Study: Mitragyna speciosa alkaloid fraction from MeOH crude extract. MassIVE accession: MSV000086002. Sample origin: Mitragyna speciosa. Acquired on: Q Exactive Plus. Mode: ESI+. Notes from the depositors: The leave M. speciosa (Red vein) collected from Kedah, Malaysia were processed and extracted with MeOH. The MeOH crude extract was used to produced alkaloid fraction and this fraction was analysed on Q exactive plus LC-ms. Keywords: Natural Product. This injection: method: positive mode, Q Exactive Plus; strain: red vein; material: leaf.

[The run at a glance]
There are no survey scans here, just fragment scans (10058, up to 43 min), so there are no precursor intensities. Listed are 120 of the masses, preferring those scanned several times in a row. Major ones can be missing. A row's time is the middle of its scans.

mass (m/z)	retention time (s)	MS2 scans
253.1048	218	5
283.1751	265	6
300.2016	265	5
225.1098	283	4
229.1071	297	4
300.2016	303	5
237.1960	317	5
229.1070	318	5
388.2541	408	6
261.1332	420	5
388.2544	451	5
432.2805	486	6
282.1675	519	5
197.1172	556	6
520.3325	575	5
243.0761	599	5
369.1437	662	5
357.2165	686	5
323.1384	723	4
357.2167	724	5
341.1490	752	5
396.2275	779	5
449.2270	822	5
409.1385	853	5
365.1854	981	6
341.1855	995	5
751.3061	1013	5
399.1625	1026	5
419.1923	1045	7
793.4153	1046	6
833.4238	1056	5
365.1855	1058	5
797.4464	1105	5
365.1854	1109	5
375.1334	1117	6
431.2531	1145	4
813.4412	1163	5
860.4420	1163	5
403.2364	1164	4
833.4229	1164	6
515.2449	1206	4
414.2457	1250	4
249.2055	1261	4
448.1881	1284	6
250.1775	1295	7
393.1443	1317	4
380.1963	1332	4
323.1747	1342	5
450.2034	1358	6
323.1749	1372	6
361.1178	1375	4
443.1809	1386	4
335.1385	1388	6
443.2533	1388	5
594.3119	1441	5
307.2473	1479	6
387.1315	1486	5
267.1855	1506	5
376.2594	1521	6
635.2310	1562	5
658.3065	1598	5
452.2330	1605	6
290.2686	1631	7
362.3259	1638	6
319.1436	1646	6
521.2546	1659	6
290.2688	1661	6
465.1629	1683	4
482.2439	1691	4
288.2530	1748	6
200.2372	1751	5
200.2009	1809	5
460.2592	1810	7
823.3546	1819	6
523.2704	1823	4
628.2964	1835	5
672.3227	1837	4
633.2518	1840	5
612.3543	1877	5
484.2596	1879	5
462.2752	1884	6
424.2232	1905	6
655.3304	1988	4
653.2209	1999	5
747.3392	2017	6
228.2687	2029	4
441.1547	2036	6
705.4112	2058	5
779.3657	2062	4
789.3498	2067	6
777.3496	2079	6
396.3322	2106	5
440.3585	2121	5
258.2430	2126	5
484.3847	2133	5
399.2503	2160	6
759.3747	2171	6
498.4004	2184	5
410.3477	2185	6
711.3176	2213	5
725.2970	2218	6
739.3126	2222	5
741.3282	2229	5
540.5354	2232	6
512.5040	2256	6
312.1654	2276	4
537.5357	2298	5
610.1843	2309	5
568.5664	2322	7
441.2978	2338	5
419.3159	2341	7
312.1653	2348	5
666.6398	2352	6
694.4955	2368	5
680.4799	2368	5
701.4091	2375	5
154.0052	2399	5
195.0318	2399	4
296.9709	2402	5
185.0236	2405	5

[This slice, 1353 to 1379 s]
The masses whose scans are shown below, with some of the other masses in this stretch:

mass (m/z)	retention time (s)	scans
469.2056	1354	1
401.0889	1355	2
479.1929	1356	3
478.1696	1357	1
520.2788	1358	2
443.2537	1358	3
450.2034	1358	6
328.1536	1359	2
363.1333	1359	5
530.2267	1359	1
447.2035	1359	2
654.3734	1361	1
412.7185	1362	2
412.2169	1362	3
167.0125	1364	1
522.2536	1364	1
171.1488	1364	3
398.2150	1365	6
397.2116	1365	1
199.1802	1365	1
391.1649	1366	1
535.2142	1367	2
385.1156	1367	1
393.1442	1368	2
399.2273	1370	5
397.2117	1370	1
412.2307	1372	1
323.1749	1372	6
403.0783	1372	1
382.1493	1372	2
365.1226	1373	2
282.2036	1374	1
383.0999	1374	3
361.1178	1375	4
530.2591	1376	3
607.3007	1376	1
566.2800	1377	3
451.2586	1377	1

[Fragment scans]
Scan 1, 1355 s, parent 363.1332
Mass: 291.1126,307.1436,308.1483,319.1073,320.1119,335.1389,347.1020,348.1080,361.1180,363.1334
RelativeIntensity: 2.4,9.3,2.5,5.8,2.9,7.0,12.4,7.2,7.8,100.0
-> Neutral losses: CO to 335.1389.

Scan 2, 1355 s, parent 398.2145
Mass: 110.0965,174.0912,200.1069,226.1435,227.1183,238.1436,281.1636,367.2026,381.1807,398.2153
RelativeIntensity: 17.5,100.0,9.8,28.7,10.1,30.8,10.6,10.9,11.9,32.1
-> Likely formula C23H28N2O4 ([M+H]+, ion C23H29N2O4+). What was isolated is the M+1 isotope of that ion.

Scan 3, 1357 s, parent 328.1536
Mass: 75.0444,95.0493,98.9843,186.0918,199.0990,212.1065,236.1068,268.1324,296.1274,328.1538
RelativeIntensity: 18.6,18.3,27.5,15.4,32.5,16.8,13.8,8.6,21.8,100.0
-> Likely formula C19H21NO4 ([M+H]+, ion C19H22NO4+).
Annotated peaks:
  328.1538: precursor
  296.1274: C18H18NO3+ (CH4O lost)
  268.1324: C17H18NO2+ (C2H4O2 lost)
  236.1068: C16H14NO+ (C3H8O3 lost)
  212.1065: C14H14NO+
  199.0990: C13H13NO+•
  186.0918: C12H12NO+
  95.0493: C6H7O+
  75.0444: C3H7O2+

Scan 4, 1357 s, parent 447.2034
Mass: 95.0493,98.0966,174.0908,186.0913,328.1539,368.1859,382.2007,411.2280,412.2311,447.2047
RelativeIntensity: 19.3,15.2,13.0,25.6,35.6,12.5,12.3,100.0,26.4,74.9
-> Tentative composition C24H32ClN2O4+.
Annotated peaks:
  447.2047: precursor
  411.2280: C24H31N2O4+ (HCl lost)
  382.2007: C23H28NO4+ (CH4ClN lost)
  368.1859: C22H26NO4+ (C2H6ClN lost)
  328.1539: C19H22NO4+
  186.0913: C12H12NO+
  174.0908: C11H12NO+
  98.0966: C6H12N+
  95.0493: C6H7O+

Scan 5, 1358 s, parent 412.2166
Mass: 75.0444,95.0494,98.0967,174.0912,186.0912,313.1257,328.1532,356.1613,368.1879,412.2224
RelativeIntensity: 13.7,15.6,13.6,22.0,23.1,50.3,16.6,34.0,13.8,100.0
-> By mass alone: 98.0967 C6H12N+, 95.0494 C6H7O+, 75.0444 C3H7O2+.

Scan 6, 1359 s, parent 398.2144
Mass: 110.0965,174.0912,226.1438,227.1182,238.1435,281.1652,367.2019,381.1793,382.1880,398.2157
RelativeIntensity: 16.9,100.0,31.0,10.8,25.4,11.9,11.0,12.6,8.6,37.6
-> Tentative composition C23H29N2O4+. What was isolated is the M+1 isotope of that ion.

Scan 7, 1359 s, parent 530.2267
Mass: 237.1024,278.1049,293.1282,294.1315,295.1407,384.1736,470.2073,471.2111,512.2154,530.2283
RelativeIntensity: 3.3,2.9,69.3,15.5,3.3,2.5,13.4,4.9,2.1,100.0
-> Neutral losses: C2H4O2 to 470.2073. Formula candidates: C23H37N3O9P+ 0.12.

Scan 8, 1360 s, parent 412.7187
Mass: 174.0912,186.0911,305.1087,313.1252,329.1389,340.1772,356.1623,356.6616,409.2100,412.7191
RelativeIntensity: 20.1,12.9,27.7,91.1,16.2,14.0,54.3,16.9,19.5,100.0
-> No confident match or formula.

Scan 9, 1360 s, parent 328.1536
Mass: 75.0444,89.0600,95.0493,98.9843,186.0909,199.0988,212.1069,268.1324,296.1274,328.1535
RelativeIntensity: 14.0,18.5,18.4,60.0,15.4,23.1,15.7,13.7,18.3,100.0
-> Likely formula C19H21NO4 ([M+H]+, ion C19H22NO4+).
Annotated peaks:
  328.1535: precursor
  296.1274: C18H18NO3+ (CH4O lost)
  268.1324: C17H18NO2+ (C2H4O2 lost)
  212.1069: C14H14NO+
  199.0988: C13H13NO+•
  186.0909: C12H12NO+
  95.0493: C6H7O+
  75.0444: C3H7O2+

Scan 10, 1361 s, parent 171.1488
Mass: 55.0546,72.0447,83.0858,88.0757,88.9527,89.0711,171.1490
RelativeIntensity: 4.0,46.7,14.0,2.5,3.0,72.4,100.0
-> Likely formula C9H18N2O ([M+H]+, ion C9H19N2O+).
Possible structures for C9H18N2O [M+H]+ (probability):
  3-Cyclohexyl-1,1-dimethylurea, CN(C)C(=O)NC1CCCCC1 0.14
  other 0.86
Annotated peaks:
  171.1490: precursor
  89.0711: C3H9N2O+ (C6H10 lost)
  83.0858: C6H11+ (C3H8N2O lost)
  72.0447: C3H6NO+ (C6H13N lost)
  55.0546: C4H7+

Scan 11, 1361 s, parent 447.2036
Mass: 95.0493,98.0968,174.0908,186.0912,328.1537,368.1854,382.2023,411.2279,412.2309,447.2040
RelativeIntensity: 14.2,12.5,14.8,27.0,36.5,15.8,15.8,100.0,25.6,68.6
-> Tentative composition C24H32ClN2O4+.
Annotated peaks:
  447.2040: precursor
  411.2279: C24H31N2O4+ (HCl lost)
  382.2023: C23H28NO4+ (CH4ClN lost)
  368.1854: C22H26NO4+ (C2H6ClN lost)
  328.1537: C19H22NO4+
  186.0912: C12H12NO+
  174.0908: C11H12NO+
  98.0968: C6H12N+
  95.0493: C6H7O+

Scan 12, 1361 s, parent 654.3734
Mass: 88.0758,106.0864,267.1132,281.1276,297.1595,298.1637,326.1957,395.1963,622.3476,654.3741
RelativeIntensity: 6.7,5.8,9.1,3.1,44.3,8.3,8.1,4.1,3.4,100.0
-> By mass alone: 106.0864 C4H12NO2+, 88.0758 C4H10NO+.

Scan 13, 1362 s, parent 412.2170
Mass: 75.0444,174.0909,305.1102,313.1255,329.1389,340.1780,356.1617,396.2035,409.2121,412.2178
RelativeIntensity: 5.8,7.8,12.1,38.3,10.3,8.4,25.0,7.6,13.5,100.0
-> By mass alone: 75.0444 C3H7O2+.

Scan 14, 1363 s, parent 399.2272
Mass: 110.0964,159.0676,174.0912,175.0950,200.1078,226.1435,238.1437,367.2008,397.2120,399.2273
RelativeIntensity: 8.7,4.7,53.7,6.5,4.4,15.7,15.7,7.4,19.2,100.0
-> Tentative: Mitragynine (C23H30N2O4, [M+H]+), CCC1CN2CCc3c([nH]c4cccc(OC)c34)C2CC1C(=COC)C(=O)OC, or a close isomer.
Annotated peaks:
  399.2273: precursor
  367.2008: C22H27N2O3+ (CH4O lost)
  238.1437: C13H20NO3+
  226.1435: C12H20NO3+
  200.1078: C13H14NO+
  174.0912: C11H12NO+
  110.0964: C7H12N+

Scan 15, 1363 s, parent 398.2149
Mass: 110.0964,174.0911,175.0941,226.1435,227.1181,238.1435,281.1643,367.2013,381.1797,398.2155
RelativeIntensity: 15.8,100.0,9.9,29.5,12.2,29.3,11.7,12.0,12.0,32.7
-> Likely formula C23H28N2O4 ([M+H]+, ion C23H29N2O4+). What was isolated is the M+1 isotope of that ion.

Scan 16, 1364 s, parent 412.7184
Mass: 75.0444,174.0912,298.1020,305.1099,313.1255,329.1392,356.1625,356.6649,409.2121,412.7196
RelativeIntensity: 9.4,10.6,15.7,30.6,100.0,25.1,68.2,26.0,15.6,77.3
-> By mass alone: 75.0444 C3H7O2+.

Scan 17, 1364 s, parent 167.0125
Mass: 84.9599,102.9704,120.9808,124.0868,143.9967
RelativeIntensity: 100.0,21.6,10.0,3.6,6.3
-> Reads as inorganic or metal-containing ion.

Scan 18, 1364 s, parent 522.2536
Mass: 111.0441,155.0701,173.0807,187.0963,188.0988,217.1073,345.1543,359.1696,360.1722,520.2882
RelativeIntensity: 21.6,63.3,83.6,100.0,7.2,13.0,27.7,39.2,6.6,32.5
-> Likely formula C23H36O12 ([M+NH4]+, ion C23H40NO12+). Likely class: Carboxylic acids and derivatives.
Annotated peaks:
  359.1696: C17H27O8+
  345.1543: C16H25O8+
  217.1073: C10H17O5+
  187.0963: C9H15O4+
  173.0807: C8H13O4+
  155.0701: C8H11O3+
  111.0441: C6H7O2+

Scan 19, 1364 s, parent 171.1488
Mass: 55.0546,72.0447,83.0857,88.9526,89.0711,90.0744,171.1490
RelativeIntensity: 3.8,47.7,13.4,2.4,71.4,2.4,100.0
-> Likely formula C9H18N2O ([M+H]+, ion C9H19N2O+).
Possible structures for C9H18N2O [M+H]+ (probability):
  3-Cyclohexyl-1,1-dimethylurea, CN(C)C(=O)NC1CCCCC1 0.14
  other 0.86
Annotated peaks:
  171.1490: precursor
  89.0711: C3H9N2O+ (C6H10 lost)
  83.0857: C6H11+ (C3H8N2O lost)
  72.0447: C3H6NO+ (C6H13N lost)
  55.0546: C4H7+

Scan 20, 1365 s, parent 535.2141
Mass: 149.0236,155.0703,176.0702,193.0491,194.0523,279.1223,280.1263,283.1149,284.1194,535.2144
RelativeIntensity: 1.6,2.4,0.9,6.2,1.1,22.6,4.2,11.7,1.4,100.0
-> Formula candidates: C27H36KN4O3S+ 0.74. Top candidate: [M+K]+ of C27H36N4O3S. If C27H36KN4O3S+: peaks explained: 283.1149 C18H19OS+, 279.1223 C11H20KN4O2+, 193.0491 C6H10KN4O+, 149.0236 C8H5O3+.

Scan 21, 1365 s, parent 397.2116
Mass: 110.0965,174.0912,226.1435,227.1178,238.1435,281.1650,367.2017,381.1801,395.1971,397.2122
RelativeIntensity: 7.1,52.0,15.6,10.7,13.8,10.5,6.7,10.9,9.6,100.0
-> Likely formula C23H28N2O4 ([M+H]+, ion C23H29N2O4+).
Possible structures for C23H28N2O4 [M+H]+ (probability):
  Paynantheine, C=CC1CN2CCc3c([nH]c4cccc(OC)c34)C2CC1C(=COC)C(=O)OC 0.46
  other 0.54
Annotated peaks:
  397.2122: precursor
  381.1801: C22H25N2O4+ (CH4 lost)
  367.2017: C22H27N2O3+ (CH2O lost)
  281.1650: C18H21N2O+
  238.1435: C13H20NO3+
  227.1178: C14H15N2O+
  226.1435: C12H20NO3+
  174.0912: C11H12NO+
  110.0965: C7H12N+

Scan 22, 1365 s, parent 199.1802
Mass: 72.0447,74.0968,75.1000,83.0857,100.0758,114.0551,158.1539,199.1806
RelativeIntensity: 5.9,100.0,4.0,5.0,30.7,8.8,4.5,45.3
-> Likely formula C11H22N2O ([M+H]+, ion C11H23N2O+). Likely class: Organic carbonic acids and derivatives.
Possible structures for C11H22N2O [M+H]+ (probability):
  3-cyclohexyl-1,1-diethylurea, CCN(CC)C(=O)NC1CCCCC1 0.20
  other 0.80
Annotated peaks:
  199.1806: precursor
  158.1539: C9H20NO+ (C2H3N lost)
  100.0758: C5H10NO+ (C6H13N lost)
  83.0857: C6H11+
  74.0968: C4H12N+
  72.0447: C3H6NO+

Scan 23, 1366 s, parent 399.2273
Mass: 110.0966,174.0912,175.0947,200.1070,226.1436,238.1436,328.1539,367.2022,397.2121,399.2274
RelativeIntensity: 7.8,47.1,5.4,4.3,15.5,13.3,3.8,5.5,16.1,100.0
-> Formula C23H30N2O4, ion [M+H]+. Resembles Mitragynine (CCC1CN2CCc3c([nH]c4cccc(OC)c34)C2CC1C(=COC)C(=O)OC) but not peak for peak; possibly an isomer.
Annotated peaks:
  399.2274: precursor
  367.2022: C22H27N2O3+ (CH4O lost)
  328.1539: C19H22NO4+ (C4H9N lost)
  238.1436: C13H20NO3+
  226.1436: C12H20NO3+
  200.1070: C13H14NO+
  174.0912: C11H12NO+
  110.0966: C7H12N+

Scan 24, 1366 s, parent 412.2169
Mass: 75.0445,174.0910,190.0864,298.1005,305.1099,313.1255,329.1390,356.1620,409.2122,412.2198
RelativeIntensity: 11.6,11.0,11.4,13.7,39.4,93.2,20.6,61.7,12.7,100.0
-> By mass alone: 75.0445 C3H7O2+.

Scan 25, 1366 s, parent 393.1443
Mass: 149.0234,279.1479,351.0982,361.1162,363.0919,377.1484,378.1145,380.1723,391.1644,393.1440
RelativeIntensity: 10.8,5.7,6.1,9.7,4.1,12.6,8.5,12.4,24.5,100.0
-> Neutral losses: C3H6 to 351.0982.

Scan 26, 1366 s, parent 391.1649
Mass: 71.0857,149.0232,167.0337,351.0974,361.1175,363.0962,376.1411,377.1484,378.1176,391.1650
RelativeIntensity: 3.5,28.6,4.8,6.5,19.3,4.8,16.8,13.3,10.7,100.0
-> By mass alone: 71.0857 C5H11+. Formula candidates: C23H23N2O4+ 0.20.

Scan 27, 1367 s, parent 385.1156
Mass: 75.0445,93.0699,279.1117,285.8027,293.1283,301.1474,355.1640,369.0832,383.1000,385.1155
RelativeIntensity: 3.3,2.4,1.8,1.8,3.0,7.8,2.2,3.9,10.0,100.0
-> By mass alone: 93.0699 C7H9+, 75.0445 C3H7O2+.

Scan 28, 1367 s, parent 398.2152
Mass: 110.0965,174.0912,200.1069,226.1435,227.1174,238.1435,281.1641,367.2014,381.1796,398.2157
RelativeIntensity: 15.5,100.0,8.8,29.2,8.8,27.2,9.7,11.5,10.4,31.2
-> Likely formula C23H28N2O4 ([M+H]+, ion C23H29N2O4+). What was isolated is the M+1 isotope of that ion.

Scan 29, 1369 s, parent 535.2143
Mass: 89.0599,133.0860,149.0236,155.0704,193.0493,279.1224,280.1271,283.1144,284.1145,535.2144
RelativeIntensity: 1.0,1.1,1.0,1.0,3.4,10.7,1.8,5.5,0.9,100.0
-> Likely formula C25H36O11 ([M+Na]+, ion C25H36NaO11+). Another ion of the same compound would help confirm this.
Annotated peaks:
  535.2144: precursor
  283.1144: C12H20NaO6+
  279.1224: C15H19O5+
  193.0493: C10H9O4+
  155.0704: C8H11O3+
  149.0236: C8H5O3+
  133.0860: C6H13O3+
  89.0599: C4H9O2+

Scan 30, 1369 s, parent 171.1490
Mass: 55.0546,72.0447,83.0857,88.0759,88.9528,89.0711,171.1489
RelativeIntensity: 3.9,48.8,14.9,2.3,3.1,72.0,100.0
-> Likely formula C9H18N2O ([M+H]+, ion C9H19N2O+).
Possible structures for C9H18N2O [M+H]+ (probability):
  3-Cyclohexyl-1,1-dimethylurea, CN(C)C(=O)NC1CCCCC1 0.14
  other 0.86
Annotated peaks:
  171.1489: precursor
  89.0711: C3H9N2O+ (C6H10 lost)
  83.0857: C6H11+ (C3H8N2O lost)
  72.0447: C3H6NO+ (C6H13N lost)
  55.0546: C4H7+

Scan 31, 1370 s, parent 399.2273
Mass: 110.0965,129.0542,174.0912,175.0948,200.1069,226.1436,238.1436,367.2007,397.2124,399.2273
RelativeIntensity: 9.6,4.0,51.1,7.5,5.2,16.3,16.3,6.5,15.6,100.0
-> [M+H]+ of C23H30N2O4. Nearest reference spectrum Mitragynine, CCC1CN2CCc3c([nH]c4cccc(OC)c34)C2CC1C(=COC)C(=O)OC; the fit is partial, so an isomer is as likely.
Annotated peaks:
  399.2273: precursor
  367.2007: C22H27N2O3+ (CH4O lost)
  238.1436: C13H20NO3+
  226.1436: C12H20NO3+
  200.1069: C13H14NO+
  174.0912: C11H12NO+
  129.0542: C6H9O3+
  110.0965: C7H12N+

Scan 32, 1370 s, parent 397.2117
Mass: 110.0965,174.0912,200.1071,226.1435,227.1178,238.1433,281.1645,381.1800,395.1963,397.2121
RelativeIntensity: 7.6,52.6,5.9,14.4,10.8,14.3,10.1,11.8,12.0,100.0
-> Likely formula C23H28N2O4 ([M+H]+, ion C23H29N2O4+).
Possible structures for C23H28N2O4 [M+H]+ (probability):
  Paynantheine, C=CC1CN2CCc3c([nH]c4cccc(OC)c34)C2CC1C(=COC)C(=O)OC 0.46
  other 0.54
Annotated peaks:
  397.2121: precursor
  381.1800: C22H25N2O4+ (CH4 lost)
  281.1645: C18H21N2O+
  238.1433: C13H20NO3+
  227.1178: C14H15N2O+
  226.1435: C12H20NO3+
  200.1071: C13H14NO+
  174.0912: C11H12NO+
  110.0965: C7H12N+

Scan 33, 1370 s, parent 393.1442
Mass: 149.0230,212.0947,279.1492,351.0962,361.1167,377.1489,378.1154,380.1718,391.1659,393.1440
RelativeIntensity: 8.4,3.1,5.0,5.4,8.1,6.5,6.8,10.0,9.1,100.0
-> Neutral losses: CH4O to 361.1167, C3H6 to 351.0962.

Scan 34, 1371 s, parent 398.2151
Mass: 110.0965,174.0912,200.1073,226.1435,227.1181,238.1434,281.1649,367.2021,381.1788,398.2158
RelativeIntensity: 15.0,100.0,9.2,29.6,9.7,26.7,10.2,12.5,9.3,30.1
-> Likely formula C23H28N2O4 ([M+H]+, ion C23H29N2O4+). What was isolated is the M+1 isotope of that ion.

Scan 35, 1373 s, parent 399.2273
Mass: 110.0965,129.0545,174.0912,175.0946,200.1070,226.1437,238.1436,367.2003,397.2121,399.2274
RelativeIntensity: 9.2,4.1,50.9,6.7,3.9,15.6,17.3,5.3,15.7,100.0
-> Formula C23H30N2O4, ion [M+H]+. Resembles Mitragynine (CCC1CN2CCc3c([nH]c4cccc(OC)c34)C2CC1C(=COC)C(=O)OC) but not peak for peak; possibly an isomer.
Annotated peaks:
  399.2274: precursor
  367.2003: C22H27N2O3+ (CH4O lost)
  238.1436: C13H20NO3+
  226.1437: C12H20NO3+
  200.1070: C13H14NO+
  174.0912: C11H12NO+
  129.0545: C6H9O3+
  110.0965: C7H12N+

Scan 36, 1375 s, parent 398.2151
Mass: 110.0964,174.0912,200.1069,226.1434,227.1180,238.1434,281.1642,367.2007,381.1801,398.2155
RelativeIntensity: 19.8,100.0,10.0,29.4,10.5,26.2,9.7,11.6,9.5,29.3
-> Likely formula C23H28N2O4 ([M+H]+, ion C23H29N2O4+). What was isolated is the M+1 isotope of that ion.

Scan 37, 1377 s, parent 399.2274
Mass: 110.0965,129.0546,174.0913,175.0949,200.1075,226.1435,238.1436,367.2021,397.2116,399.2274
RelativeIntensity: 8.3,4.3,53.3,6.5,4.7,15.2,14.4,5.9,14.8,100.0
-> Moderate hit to Mitragynine, CCC1CN2CCc3c([nH]c4cccc(OC)c34)C2CC1C(=COC)C(=O)OC; C23H30N2O4 as [M+H]+. The formula is firmer than the structure.
Annotated peaks:
  399.2274: precursor
  367.2021: C22H27N2O3+ (CH4O lost)
  238.1436: C13H20NO3+
  226.1435: C12H20NO3+
  200.1075: C13H14NO+
  174.0913: C11H12NO+
  129.0546: C6H9O3+
  110.0965: C7H12N+

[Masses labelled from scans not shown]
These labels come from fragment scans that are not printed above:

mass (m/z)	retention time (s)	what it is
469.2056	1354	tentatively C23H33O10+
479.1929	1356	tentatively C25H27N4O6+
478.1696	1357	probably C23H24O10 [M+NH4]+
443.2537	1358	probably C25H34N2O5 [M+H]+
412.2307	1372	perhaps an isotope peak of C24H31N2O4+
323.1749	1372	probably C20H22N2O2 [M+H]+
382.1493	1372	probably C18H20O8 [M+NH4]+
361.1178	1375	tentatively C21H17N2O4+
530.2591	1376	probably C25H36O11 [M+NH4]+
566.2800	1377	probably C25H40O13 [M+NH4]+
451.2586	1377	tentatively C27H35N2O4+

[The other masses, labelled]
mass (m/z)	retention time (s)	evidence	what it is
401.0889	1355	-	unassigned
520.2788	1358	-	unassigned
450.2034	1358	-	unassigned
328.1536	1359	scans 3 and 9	probably C19H21NO4 [M+H]+
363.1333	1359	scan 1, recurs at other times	unassigned (perhaps background, or a peak's tail)
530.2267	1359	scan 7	unassigned
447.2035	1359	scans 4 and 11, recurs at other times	tentatively C24H32ClN2O4+ (perhaps background, or a peak's tail)
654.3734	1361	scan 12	unassigned
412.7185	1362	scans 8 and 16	unassigned
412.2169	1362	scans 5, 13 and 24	unassigned
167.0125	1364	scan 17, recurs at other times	probably an inorganic or metal-containing ion (perhaps background, or a peak's tail)
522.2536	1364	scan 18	probably C23H36O12 [M+NH4]+
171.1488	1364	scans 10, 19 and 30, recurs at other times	probably C9H18N2O [M+H]+ (perhaps background, or a peak's tail)
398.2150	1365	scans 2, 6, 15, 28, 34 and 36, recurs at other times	perhaps an isotope peak of C23H29N2O4+ (perhaps background, or a peak's tail)
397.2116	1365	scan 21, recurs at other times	probably C23H28N2O4 [M+H]+ (perhaps background, or a peak's tail)
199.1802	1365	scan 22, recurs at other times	probably C11H22N2O [M+H]+ (perhaps background, or a peak's tail)
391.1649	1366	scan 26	unassigned
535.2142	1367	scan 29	probably C25H36O11 [M+Na]+
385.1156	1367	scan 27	unassigned
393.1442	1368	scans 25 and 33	unassigned
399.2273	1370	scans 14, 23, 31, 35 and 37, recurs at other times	tentatively Mitragynine or an isomer, C23H30N2O4 [M+H]+ (perhaps background, or a peak's tail)
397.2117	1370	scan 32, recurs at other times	probably C23H28N2O4 [M+H]+ (perhaps background, or a peak's tail)
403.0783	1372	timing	probably [M+K]+ of the molecule that gives 382.1493 (C18H20O8)
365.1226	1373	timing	probably [M+H]+ of the molecule that gives 382.1493 (C18H20O8)
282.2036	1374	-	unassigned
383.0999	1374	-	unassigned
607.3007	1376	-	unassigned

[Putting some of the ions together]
- At 1372 s, 3 masses probably come from one molecule, C18H20O8: 382.1493 [M+NH4]+, 365.1226 [M+H]+ and 403.0783 [M+K]+.